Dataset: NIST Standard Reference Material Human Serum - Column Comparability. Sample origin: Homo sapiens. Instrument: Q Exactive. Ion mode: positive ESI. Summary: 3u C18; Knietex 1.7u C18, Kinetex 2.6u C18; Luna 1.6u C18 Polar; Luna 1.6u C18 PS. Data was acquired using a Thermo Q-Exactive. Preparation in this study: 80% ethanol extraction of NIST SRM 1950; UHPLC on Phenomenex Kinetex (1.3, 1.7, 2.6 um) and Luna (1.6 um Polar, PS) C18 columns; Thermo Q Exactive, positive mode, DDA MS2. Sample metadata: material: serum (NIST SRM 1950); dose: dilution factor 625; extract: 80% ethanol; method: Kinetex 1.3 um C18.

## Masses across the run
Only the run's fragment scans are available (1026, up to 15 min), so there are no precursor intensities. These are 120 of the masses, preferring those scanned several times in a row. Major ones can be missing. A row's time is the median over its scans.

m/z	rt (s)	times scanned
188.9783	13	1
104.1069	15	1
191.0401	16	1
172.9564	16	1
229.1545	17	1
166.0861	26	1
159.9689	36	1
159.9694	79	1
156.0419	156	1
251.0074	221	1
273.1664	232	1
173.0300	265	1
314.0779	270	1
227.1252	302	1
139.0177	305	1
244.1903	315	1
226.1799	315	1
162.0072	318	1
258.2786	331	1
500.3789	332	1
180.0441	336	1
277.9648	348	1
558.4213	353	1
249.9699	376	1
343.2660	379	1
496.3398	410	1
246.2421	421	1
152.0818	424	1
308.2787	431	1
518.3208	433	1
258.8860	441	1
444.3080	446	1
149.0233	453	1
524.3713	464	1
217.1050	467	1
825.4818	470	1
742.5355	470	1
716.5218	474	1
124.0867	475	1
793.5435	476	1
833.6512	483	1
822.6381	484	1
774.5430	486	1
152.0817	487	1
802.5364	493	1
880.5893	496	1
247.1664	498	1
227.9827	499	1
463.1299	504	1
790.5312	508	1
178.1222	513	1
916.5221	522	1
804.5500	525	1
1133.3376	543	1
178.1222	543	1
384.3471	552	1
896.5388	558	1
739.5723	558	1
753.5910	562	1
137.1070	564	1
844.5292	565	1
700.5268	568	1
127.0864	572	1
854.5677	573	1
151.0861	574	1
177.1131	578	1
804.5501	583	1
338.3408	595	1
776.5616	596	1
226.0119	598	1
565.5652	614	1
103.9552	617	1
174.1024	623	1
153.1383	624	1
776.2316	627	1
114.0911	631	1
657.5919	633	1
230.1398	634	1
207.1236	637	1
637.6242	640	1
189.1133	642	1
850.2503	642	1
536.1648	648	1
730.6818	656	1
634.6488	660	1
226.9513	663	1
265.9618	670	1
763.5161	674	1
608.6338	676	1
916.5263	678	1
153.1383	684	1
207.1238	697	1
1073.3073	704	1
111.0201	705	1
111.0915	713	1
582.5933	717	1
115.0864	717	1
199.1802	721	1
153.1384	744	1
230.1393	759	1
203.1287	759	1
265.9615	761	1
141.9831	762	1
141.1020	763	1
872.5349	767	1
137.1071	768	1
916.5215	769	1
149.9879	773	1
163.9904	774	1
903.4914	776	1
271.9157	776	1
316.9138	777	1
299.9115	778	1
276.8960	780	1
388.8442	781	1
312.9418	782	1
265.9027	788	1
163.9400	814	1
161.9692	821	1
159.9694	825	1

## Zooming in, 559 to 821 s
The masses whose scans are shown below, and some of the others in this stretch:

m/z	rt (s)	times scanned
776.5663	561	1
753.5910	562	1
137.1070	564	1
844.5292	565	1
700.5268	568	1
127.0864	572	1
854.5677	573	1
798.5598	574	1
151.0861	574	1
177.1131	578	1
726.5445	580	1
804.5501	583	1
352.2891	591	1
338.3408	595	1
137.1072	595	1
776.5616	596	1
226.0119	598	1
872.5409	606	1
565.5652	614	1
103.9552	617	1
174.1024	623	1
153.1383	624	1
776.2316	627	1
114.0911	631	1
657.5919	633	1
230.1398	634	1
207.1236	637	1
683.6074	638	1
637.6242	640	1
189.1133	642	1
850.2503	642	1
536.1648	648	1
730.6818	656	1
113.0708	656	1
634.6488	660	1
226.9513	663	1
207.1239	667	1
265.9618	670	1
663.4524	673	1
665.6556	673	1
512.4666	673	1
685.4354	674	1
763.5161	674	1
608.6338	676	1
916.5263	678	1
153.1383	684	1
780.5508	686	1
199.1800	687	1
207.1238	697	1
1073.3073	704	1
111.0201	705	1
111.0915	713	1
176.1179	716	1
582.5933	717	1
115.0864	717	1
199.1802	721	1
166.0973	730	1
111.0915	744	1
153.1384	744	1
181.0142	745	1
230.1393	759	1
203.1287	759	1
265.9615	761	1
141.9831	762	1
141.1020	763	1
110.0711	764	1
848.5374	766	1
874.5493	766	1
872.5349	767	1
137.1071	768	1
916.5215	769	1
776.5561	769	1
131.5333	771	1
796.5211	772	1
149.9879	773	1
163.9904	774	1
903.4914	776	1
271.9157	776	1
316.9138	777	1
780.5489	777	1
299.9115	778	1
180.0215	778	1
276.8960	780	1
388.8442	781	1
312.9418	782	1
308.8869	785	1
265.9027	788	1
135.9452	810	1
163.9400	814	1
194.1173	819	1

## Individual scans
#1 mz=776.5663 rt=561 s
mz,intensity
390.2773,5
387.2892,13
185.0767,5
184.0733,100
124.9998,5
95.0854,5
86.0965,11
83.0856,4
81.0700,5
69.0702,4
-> No confident formula. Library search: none.

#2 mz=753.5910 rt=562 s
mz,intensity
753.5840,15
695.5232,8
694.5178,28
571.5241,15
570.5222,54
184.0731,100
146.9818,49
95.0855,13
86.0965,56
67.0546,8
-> Ion formula C41H83N2NaO6P+; adduct and structure open. A better scan would help confirm this. Confidence 0.92.
Peak assignments: m/z 67.0546 C5H7+; m/z 86.0965 C5H12N+; m/z 95.0855 C7H11+; m/z 146.9818 C2H5NaO4P+; m/z 694.5178 C38H74NNaO6P+ loss of C3H9N; m/z 753.5840 C41H83N2NaO6P+ (precursor)

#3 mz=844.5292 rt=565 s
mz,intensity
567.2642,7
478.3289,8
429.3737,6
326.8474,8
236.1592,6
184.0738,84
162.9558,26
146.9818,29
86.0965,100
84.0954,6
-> No confident formula. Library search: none.

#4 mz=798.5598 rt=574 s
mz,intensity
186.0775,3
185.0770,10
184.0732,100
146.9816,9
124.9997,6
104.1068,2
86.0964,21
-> Probably PC 36:4;O, C44H80NO9P, as [M+H]+. Confidence 0.83.
Peak assignments: m/z 86.0964 C5H12N+; m/z 124.9997 C2H6O4P+; m/z 184.0732 C5H15NO4P+

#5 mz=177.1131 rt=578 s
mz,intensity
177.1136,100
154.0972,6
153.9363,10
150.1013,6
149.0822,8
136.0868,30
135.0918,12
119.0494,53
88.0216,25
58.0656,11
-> Tentative composition C9H13N4+. This ion alone may not settle the call.

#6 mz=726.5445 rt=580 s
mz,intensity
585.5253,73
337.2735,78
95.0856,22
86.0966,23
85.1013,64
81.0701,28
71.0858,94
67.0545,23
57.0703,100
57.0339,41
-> Probably PE O-36:4, C41H76NO7P, as [M+H]+. Confidence 0.85.
Peak assignments: m/z 57.0339 C3H5O+; m/z 57.0703 C4H9+; m/z 67.0545 C5H7+; m/z 71.0858 C5H11+; m/z 81.0701 C6H9+; m/z 85.1013 C6H13+; m/z 86.0966 C5H12N+; m/z 95.0856 C7H11+; m/z 337.2735 C21H37O3+; m/z 585.5253 C39H69O3+

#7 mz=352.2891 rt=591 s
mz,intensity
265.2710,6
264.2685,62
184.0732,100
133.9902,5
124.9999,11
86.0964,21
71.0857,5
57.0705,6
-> No confident formula. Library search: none.

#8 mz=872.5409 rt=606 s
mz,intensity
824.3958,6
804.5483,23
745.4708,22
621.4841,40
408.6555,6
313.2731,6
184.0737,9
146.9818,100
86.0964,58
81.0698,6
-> No confident formula. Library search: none.

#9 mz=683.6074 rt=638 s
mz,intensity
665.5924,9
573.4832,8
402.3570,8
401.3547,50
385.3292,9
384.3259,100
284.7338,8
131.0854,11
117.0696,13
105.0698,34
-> No confident formula. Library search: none.

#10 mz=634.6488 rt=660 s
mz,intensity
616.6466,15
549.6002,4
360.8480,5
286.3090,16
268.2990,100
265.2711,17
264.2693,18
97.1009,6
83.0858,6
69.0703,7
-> C42H84NO2+; most likely C42H83NO2 as [M+H]+. No structure assigned. Confidence 0.89.
Peak assignments: m/z 69.0703 C5H9+; m/z 83.0858 C6H11+; m/z 97.1009 C7H13+; m/z 264.2693 C18H34N+; m/z 268.2990 C18H38N+; m/z 286.3090 C18H40NO+; m/z 549.6002 C38H77O+ loss of C4H7NO

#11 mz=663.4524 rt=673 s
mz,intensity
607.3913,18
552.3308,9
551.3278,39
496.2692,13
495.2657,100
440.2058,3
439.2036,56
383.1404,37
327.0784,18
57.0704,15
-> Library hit: Tris(2,4-di-tert-butylphenyl)phosphate; C42H63O4P; [M+H]+; CC(C)(C)c1ccc(OP(=O)(Oc2ccc(C(C)(C)C)cc2C(C)(C)C)Oc2ccc(C(C)(C)C)cc2C(C)(C)C)c(C(C)(C)C)c1.
Peak assignments: m/z 383.1404 C22H24O4P+; m/z 439.2036 C26H32O4P+; m/z 495.2657 C30H40O4P+; m/z 551.3278 C34H48O4P+; m/z 607.3913 C38H56O4P+ loss of C4H8

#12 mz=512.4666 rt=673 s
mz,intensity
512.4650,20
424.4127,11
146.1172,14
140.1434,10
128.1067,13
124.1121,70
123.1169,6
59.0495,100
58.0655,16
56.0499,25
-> Tentative composition C31H62NO4+. Confidence 0.82.
Peak assignments: m/z 56.0499 C3H6N+; m/z 58.0655 C3H8N+; m/z 59.0495 C3H7O+; m/z 123.1169 C9H15+; m/z 124.1121 C8H14N+; m/z 128.1067 C7H14NO+; m/z 140.1434 C9H18N+; m/z 146.1172 C7H16NO2+; m/z 424.4127 C27H54NO2+ loss of C4H8O2; m/z 512.4650 C31H62NO4+ (precursor)

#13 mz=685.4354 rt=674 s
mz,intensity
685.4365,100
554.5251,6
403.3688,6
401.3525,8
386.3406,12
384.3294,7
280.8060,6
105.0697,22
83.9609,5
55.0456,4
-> Appears at about the same time as scan 11, and together they fit one molecule, C42H63O4P, as [M+H]+ there and [M+Na]+ here. So this ion is probably C42H63NaO4P+.

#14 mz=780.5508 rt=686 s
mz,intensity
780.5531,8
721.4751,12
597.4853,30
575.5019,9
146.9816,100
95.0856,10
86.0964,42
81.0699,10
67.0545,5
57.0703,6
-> C42H80NNaO8P+; most likely C42H80NO8P as [M+Na]+. No structure assigned. Confidence 0.89. Class: Glycerophospholipids.
Peak assignments: m/z 57.0703 C4H9+; m/z 67.0545 C5H7+; m/z 81.0699 C6H9+; m/z 86.0964 C5H12N+; m/z 95.0856 C7H11+; m/z 146.9816 C2H5NaO4P+; m/z 721.4751 C39H71NaO8P+ loss of C3H9N; m/z 780.5531 C42H80NNaO8P+ (precursor)

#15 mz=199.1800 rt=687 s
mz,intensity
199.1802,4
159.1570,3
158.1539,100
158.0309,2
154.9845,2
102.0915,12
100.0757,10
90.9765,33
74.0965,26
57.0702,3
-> Tentative composition C11H23N2O+. Confidence 0.89.
Peak assignments: m/z 74.0965 C4H12N+; m/z 100.0757 C5H10NO+ loss of C6H13N; m/z 102.0915 C5H12NO+ loss of C6H11N; m/z 158.1539 C9H20NO+ loss of C2H3N; m/z 199.1802 C11H23N2O+ (precursor)

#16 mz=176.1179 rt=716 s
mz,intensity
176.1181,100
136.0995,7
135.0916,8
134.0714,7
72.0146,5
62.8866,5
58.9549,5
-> Ion formula C10H14N3+; adduct and structure open. Confidence 0.95.
Peak assignments: m/z 134.0714 C7H8N3+ loss of C3H6; m/z 135.0916 C8H11N2+ loss of C2H3N; m/z 136.0995 C8H12N2+•; m/z 176.1181 C10H14N3+ (precursor)

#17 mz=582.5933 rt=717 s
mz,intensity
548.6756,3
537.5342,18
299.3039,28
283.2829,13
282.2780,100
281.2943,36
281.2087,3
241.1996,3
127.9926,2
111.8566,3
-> [M+NH4]+ of C36H72N2O2; a weak lead is N-[2-(hexadecanoylamino)ethyl]octadecanamide, CCCCCCCCCCCCCCCCCC(=O)NCCNC(=O)CCCCCCCCCCCCCCC or something close to it. Confidence 0.64.
Peak assignments: m/z 281.2943 C18H37N2+; m/z 282.2780 C18H36NO+; m/z 299.3039 C18H39N2O+; m/z 537.5342 C34H69N2O2+ loss of C2H7N

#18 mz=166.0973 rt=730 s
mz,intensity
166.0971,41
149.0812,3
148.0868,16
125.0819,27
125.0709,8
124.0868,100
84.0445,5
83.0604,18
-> Ion formula C8H12N3O+; adduct and structure open. Confidence 0.99.
Peak assignments: m/z 83.0604 C4H7N2+ loss of C4H5NO; m/z 84.0445 C4H6NO+ loss of C4H6N2; m/z 124.0868 C6H10N3+ loss of C2H2O; m/z 125.0709 C6H9N2O+ loss of C2H3N; m/z 148.0868 C8H10N3+ loss of H2O; m/z 166.0971 C8H12N3O+ (precursor)

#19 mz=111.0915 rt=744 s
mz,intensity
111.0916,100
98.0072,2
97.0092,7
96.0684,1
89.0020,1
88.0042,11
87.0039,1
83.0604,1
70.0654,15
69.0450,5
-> Ion formula C6H11N2+; adduct and structure open.

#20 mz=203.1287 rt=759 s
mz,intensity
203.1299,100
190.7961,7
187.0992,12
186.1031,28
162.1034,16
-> Ion formula C11H15N4+; adduct and structure open. Confidence 0.99.
Peak assignments: m/z 162.1034 C9H12N3+ loss of C2H3N; m/z 186.1031 C11H12N3+ loss of NH3; m/z 203.1299 C11H15N4+ (precursor)

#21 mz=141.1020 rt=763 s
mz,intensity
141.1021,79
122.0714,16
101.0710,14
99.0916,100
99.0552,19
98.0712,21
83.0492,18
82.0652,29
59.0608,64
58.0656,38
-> Ion formula C7H13N2O+; adduct and structure open. Confidence 1.00.
Peak assignments: m/z 58.0656 C3H8N+ loss of C4H5NO; m/z 59.0608 C2H7N2+ loss of C5H6O; m/z 82.0652 C5H8N+ loss of C2H5NO; m/z 83.0492 C5H7O+ loss of C2H6N2; m/z 99.0552 C4H7N2O+ loss of C3H6; m/z 99.0916 C5H11N2+ loss of C2H2O; m/z 101.0710 C4H9N2O+ loss of C3H4; m/z 141.1021 C7H13N2O+ (precursor)

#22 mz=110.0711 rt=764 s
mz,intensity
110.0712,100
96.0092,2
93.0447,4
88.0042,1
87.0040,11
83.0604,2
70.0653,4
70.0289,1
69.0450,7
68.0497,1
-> Ion formula C5H8N3+; adduct and structure open. Confidence 1.00.
Peak assignments: m/z 68.0497 C4H6N+ loss of CH2N2; m/z 69.0450 C3H5N2+ loss of C2H3N; m/z 70.0653 C4H8N+ loss of CN2; m/z 83.0604 C4H7N2+ loss of HCN; m/z 93.0447 C5H5N2+ loss of NH3; m/z 110.0712 C5H8N3+ (precursor)

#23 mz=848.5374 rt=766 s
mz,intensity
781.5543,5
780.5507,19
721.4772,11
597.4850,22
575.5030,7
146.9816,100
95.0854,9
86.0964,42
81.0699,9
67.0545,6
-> No confident formula. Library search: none.

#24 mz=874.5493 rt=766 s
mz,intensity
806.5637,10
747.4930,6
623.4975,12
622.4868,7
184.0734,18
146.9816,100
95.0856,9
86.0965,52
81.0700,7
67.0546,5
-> No confident formula. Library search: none.

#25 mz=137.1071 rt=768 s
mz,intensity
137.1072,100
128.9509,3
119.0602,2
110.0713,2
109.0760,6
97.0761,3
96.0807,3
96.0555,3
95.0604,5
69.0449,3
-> Ion formula C8H13N2+; adduct and structure open. Confidence 1.00.
Peak assignments: m/z 69.0449 C3H5N2+ loss of C5H8; m/z 95.0604 C5H7N2+ loss of C3H6; m/z 96.0807 C6H10N+ loss of C2H3N; m/z 97.0761 C5H9N2+ loss of C3H4; m/z 109.0760 C6H9N2+ loss of C2H4; m/z 137.1072 C8H13N2+ (precursor)

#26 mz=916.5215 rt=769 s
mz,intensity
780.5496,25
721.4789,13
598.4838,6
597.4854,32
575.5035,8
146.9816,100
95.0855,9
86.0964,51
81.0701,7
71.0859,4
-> No confident formula. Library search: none.

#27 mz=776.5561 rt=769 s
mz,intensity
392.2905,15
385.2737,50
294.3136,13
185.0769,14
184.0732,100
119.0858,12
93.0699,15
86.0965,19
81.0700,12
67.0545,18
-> Tentative composition C45H79NO7P+. Confidence 0.85. Class: Glycerophospholipids.
Peak assignments: m/z 67.0545 C5H7+; m/z 81.0700 C6H9+; m/z 86.0965 C5H12N+; m/z 93.0699 C7H9+; m/z 119.0858 C9H11+; m/z 184.0732 C5H15NO4P+; m/z 294.3136 C20H40N+; m/z 392.2905 C20H43NO4P+

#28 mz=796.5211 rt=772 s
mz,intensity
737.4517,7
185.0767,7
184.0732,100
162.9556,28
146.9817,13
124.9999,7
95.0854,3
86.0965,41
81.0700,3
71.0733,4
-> Tentative composition C45H76NNaO7P+. This ion alone may not settle the call. Confidence 0.75.
Peak assignments: m/z 86.0965 C5H12N+; m/z 146.9817 C2H5NaO4P+; m/z 737.4517 C42H67NaO7P+ loss of C3H9N

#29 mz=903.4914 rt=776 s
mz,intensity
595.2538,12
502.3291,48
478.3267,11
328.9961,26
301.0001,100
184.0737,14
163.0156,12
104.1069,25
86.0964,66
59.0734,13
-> No confident formula. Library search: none.

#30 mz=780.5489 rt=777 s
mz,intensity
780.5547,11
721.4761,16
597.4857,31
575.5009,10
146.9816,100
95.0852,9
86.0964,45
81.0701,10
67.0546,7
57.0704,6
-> C42H80NNaO8P+; most likely C42H80NO8P as [M+Na]+. No structure assigned. Confidence 0.89.
Peak assignments: m/z 57.0704 C4H9+; m/z 67.0546 C5H7+; m/z 81.0701 C6H9+; m/z 86.0964 C5H12N+; m/z 95.0852 C7H11+; m/z 146.9816 C2H5NaO4P+; m/z 721.4761 C39H71NaO8P+ loss of C3H9N; m/z 780.5547 C42H80NNaO8P+ (precursor)

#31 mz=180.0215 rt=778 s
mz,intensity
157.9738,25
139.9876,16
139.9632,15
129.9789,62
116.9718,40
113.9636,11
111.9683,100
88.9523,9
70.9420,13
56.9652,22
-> Reads as inorganic or metal-containing ion. Confidence 0.80.

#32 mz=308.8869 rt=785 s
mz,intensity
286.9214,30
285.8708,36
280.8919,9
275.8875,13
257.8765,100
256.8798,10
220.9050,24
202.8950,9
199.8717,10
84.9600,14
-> Reads as inorganic or metal-containing ion. Confidence 0.80.

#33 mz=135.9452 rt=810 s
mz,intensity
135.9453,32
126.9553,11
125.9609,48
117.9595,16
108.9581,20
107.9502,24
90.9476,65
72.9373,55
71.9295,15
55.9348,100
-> Reads as inorganic or metal-containing ion. Confidence 0.80.

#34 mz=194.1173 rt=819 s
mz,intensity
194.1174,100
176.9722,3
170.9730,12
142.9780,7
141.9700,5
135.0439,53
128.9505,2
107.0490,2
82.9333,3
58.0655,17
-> Ion formula C11H16NO2+; adduct and structure open. Confidence 0.99.
Ranked candidates: 0.06 4-[2-(methylamino)propyl]benzoic acid, CNC(C)Cc1ccc(C(=O)O)cc1 as [M+H]+; 0.06 3,4-Methylenedioxy-N-methylamphetamine (MDMA), CNC(C)Cc1ccc2c(c1)OCO2 as [M+H]+; 0.05 (4-carboxyphenyl)methyl-trimethylazanium, C[N+](C)(C)Cc1ccc(C(=O)O)cc1 as [M]+; 0.83 not listed
Peak assignments: m/z 58.0655 C3H8N+; m/z 135.0439 C8H7O2+ loss of C3H9N; m/z 194.1174 C11H16NO2+ (precursor)

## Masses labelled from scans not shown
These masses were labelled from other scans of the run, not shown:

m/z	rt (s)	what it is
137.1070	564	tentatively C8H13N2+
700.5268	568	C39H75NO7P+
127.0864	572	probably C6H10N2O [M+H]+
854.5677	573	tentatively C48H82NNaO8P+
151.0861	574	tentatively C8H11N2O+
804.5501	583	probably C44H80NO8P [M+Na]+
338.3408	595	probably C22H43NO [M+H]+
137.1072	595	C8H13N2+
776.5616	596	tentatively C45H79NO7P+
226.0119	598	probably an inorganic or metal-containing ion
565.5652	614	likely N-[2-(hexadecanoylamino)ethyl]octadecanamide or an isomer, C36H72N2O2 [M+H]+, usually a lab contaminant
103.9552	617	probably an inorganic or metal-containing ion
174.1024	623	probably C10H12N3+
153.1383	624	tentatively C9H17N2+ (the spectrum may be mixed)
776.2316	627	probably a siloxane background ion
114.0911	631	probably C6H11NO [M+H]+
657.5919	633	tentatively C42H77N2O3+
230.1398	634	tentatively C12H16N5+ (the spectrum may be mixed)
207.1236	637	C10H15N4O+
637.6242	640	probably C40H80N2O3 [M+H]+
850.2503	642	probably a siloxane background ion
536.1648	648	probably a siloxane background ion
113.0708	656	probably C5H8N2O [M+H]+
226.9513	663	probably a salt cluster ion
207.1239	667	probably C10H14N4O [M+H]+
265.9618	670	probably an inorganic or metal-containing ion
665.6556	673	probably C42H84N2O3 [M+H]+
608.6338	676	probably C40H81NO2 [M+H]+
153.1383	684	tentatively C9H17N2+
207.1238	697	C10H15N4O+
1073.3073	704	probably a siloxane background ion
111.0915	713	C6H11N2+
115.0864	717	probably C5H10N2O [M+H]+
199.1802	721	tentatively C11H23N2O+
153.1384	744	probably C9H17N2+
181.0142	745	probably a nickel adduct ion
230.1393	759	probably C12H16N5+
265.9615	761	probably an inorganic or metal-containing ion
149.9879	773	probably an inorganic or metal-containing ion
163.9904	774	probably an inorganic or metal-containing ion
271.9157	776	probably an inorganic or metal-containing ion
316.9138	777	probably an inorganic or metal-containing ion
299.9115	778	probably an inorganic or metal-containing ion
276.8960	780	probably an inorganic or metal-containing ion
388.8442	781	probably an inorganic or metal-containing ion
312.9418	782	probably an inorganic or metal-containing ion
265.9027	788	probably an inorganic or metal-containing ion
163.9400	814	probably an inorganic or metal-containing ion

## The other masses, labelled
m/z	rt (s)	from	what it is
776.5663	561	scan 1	no label
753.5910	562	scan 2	probably C41H83N2NaO6P+
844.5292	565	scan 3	no label
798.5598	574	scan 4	likely PC 36:4;O, C44H80NO9P [M+H]+
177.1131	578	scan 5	tentatively C9H13N4+
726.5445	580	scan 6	likely PE O-36:4, C41H76NO7P [M+H]+
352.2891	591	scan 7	no label
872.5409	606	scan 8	no label
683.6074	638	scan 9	no label
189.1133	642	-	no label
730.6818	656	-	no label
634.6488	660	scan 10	probably C42H83NO2 [M+H]+
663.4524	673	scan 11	putatively Tris(2,4-di-tert-butylphenyl)phosphate, C42H63O4P [M+H]+, usually a lab contaminant
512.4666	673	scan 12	tentatively C31H62NO4+
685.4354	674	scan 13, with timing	probably [M+Na]+ of the molecule that gives 663.4524 (putatively Tris(2,4-di-tert-butylphenyl)phosphate), usually a lab contaminant
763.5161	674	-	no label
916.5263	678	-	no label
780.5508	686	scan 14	probably C42H80NO8P [M+Na]+
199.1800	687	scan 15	tentatively C11H23N2O+
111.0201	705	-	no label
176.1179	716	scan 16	C10H14N3+
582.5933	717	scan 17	tentatively N-[2-(hexadecanoylamino)ethyl]octadecanamide or an isomer, C36H72N2O2 [M+NH4]+, usually a lab contaminant
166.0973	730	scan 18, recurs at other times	C8H12N3O+ (perhaps background, or a peak's tail)
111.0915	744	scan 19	probably C6H11N2+
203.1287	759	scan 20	C11H15N4+
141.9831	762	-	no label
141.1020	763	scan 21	C7H13N2O+
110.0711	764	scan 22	C5H8N3+
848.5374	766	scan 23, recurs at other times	no label (perhaps background, or a peak's tail)
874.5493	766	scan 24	no label
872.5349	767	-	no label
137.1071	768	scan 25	C8H13N2+
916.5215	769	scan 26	no label
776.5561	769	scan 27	tentatively C45H79NO7P+
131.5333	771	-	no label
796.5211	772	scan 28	tentatively C45H76NNaO7P+
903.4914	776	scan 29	no label
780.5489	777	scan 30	probably C42H80NO8P [M+Na]+
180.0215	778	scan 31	probably an inorganic or metal-containing ion
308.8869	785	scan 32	probably an inorganic or metal-containing ion
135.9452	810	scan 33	probably an inorganic or metal-containing ion
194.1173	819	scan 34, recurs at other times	C11H16NO2+ (perhaps background, or a peak's tail)

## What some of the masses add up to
- At 673 s, 2 masses probably come from one molecule, putatively Tris(2,4-di-tert-butylphenyl)phosphate (C42H63O4P), usually a lab contaminant: 663.4524 [M+H]+ and 685.4354 [M+Na]+.